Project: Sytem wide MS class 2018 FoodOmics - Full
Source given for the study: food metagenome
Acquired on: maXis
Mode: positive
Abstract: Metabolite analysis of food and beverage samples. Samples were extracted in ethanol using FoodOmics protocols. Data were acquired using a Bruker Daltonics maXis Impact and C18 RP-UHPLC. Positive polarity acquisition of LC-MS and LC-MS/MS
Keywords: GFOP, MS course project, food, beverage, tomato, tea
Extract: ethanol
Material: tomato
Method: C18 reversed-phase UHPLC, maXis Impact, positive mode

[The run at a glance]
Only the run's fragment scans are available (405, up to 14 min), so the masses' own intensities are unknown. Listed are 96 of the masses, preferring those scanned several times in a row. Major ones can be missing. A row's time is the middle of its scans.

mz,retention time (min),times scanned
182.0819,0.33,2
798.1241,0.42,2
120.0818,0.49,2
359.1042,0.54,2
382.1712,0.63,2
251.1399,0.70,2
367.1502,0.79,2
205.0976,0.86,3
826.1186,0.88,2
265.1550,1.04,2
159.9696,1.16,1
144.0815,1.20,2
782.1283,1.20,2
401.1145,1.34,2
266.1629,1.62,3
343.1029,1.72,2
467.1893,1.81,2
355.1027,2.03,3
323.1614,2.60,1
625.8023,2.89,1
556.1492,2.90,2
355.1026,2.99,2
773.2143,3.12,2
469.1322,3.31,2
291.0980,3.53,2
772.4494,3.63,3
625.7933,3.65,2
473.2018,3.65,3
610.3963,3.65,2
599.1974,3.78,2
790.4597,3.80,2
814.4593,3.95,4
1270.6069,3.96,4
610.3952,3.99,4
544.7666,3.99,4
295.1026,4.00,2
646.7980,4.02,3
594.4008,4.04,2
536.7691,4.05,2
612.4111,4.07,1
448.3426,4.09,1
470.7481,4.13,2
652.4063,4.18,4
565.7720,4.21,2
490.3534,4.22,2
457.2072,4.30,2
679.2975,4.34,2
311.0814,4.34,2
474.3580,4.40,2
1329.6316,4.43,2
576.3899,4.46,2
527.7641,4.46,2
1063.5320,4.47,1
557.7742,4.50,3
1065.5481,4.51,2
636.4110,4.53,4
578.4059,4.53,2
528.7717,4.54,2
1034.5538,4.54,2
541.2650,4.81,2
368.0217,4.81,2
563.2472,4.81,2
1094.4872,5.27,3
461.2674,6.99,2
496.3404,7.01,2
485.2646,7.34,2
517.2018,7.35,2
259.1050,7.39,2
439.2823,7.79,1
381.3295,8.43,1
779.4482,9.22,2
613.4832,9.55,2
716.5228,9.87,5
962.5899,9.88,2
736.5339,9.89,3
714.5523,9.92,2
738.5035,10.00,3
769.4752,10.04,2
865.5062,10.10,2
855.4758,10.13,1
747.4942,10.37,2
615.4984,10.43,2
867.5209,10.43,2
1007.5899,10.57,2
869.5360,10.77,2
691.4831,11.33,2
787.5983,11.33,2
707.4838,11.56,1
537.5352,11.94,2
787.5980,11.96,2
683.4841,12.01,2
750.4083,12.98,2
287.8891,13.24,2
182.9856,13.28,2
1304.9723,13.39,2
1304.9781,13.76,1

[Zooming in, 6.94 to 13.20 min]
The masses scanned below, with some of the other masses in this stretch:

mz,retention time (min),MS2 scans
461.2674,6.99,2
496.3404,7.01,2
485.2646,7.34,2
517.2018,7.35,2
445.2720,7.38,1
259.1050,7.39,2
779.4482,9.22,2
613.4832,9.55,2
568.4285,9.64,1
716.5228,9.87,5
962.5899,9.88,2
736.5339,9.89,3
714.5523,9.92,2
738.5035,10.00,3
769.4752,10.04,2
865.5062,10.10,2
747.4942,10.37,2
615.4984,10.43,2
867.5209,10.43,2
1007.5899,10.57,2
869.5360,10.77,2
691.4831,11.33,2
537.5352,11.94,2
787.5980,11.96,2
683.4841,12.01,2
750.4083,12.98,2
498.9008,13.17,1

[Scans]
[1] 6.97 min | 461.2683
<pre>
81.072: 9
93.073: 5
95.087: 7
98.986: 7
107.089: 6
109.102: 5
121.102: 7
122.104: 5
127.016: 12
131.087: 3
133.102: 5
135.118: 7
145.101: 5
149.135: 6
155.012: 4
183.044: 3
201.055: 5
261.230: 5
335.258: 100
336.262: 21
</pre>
Assigned ions: 335.258 C21H35O3+, 127.016 C2H8O4P+, 121.102 C9H13+. Ion C23H42O7P+, likely [M+H]+ of C23H41O7P; structure open. Estimated probability 0.99.
Ranked candidates for C23H41O7P [M+H]+:
  CCC=CCC=CCC=CCCCCCCCC(=O)OCC(O)COP(=O)(O)OCC (0.44)
  CCC=CCC=CCC=CCCCCCCCC(=O)OC(CO)COP(=O)(O)OCC (in silico) (0.04)
  other (0.52)

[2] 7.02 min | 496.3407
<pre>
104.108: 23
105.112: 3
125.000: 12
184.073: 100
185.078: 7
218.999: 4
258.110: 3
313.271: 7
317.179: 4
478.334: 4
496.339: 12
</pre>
Assigned product ions: 184.073 C5H15NO4P+, 104.108 C5H14NO+. Level 3: LPC 16:0 | C24H50NO7P | [M+H]+.

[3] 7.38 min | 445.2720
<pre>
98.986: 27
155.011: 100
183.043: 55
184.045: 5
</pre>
Best ion formula, uncertain: C23H42O6P+. This ion alone may not settle the call. Estimated probability 0.80.

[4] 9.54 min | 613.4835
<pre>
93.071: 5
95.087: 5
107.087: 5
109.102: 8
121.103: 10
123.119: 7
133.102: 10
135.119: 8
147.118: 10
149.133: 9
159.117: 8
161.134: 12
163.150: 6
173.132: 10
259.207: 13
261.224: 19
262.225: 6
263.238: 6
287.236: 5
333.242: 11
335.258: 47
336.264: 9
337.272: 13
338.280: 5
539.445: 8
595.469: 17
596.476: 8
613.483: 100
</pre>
Assigned product ions: 335.258 C21H35O3+, 261.224 C18H29O+, 259.207 C18H27O+. Ion C39H65O5+, likely [M+H]+ of C39H64O5; structure open. Estimated probability 0.93. Likely class: Glycerolipids.

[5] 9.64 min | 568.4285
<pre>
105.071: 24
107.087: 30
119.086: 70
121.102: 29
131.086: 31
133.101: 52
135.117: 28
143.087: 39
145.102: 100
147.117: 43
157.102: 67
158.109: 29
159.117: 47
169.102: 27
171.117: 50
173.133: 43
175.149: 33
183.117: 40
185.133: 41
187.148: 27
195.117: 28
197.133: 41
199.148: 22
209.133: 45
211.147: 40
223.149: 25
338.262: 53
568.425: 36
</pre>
Low-mass fragments fit 159.117 C12H15+, 157.102 C12H13+, 145.102 C11H13+, 133.101 C10H13+, 119.086 C9H11+.

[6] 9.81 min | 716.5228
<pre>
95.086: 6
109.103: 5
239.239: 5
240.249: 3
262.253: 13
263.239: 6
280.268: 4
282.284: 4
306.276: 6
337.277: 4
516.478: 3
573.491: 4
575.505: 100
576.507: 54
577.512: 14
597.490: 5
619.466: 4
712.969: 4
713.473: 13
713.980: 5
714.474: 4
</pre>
PE 34:2, C39H74NO8P, [M+H]+; phosphatidylethanolamine by its class-specific fragments. Only the total of carbons and double bonds is known.

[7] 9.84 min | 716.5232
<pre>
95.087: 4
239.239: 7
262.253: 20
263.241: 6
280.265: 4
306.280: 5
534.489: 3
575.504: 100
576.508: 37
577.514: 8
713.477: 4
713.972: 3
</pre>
Fragments: 575.504 C37H67O4+, 262.253 C18H32N+. Lipid: PE 34:2 (C39H74NO8P, [M+H]+).

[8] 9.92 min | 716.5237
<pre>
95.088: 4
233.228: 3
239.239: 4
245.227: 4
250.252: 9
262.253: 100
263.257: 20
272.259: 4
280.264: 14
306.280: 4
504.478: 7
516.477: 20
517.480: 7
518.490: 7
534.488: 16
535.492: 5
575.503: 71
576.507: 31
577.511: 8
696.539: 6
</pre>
Fragments: 575.503 C37H67O4+, 534.488 C34H64NO3+, 504.478 C33H62NO2+, 280.264 C18H34NO+, 262.253 C18H32N+, 245.227 C18H29+. PE 34:2, C39H74NO8P, [M+H]+; phosphatidylethanolamine by its class-specific fragments.

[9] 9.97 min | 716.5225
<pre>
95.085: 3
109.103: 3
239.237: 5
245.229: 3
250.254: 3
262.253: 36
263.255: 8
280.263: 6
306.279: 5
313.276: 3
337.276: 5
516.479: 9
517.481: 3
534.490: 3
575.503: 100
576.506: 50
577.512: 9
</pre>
Fragments: 575.503 C37H67O4+, 262.253 C18H32N+. [M+H]+ of PE 34:2, C39H74NO8P (rule-based lipid annotation).

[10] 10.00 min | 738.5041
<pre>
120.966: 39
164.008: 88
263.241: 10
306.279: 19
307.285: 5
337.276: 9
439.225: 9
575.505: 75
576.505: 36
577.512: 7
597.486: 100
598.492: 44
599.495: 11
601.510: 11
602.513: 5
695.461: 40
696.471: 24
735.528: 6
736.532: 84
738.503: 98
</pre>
Assigned product ions: 575.505 C37H67O4+, 306.279 C20H36NO+. Level 3: PE 36:5 | C41H72NO8P | [M+H]+. Only the total of carbons and double bonds is known.

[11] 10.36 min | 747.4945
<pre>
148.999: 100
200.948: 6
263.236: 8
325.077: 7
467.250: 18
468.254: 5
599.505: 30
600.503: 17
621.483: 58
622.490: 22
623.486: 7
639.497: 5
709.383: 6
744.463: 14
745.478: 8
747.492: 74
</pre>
Assigned ions: 639.497 C39H68NaO5+, 148.999 C2H7NaO4P+. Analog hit: PG 36:4 | [M+Na]+ | delta -46.0055 | -CH2O2. (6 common, 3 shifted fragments) Ion C41H73NaO8P+, neutral C41H73O8P. The link is tentative.

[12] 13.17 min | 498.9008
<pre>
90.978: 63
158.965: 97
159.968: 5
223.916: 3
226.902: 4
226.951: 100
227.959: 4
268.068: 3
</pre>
Reads as salt cluster ion. Estimated probability 0.96.

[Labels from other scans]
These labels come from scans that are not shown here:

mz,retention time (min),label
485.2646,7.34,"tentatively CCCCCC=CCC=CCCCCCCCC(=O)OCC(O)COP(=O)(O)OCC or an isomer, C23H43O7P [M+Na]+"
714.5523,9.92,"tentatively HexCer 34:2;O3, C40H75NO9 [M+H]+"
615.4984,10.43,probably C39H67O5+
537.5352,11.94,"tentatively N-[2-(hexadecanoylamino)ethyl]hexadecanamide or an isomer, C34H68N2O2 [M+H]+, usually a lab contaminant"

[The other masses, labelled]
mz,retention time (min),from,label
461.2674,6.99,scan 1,probably C23H41O7P [M+H]+
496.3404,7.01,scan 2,"LPC 16:0, C24H50NO7P [M+H]+"
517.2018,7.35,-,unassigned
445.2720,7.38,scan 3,tentatively C23H42O6P+
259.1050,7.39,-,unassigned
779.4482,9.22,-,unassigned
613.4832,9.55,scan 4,probably C39H64O5 [M+H]+
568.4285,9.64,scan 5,unassigned
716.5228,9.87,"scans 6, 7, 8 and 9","PE 34:2, C39H74NO8P [M+H]+"
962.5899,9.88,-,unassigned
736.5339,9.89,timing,probably [M+Na]+ of the molecule that gives 714.5523 (tentatively HexCer 34:2;O3)
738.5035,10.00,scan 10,"PE 36:5, C41H72NO8P [M+H]+"
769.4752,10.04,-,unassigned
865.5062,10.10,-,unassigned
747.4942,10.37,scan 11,probably C41H73O8P [M+Na]+
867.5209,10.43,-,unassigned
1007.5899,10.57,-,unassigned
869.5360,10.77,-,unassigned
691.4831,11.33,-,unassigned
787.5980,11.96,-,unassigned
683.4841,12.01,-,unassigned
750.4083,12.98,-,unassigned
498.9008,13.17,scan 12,probably a salt cluster ion

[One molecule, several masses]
- At 9.92 min, 2 masses probably come from one molecule, tentatively HexCer 34:2;O3 (C40H75NO9): 714.5523 [M+H]+ and 736.5339 [M+Na]+.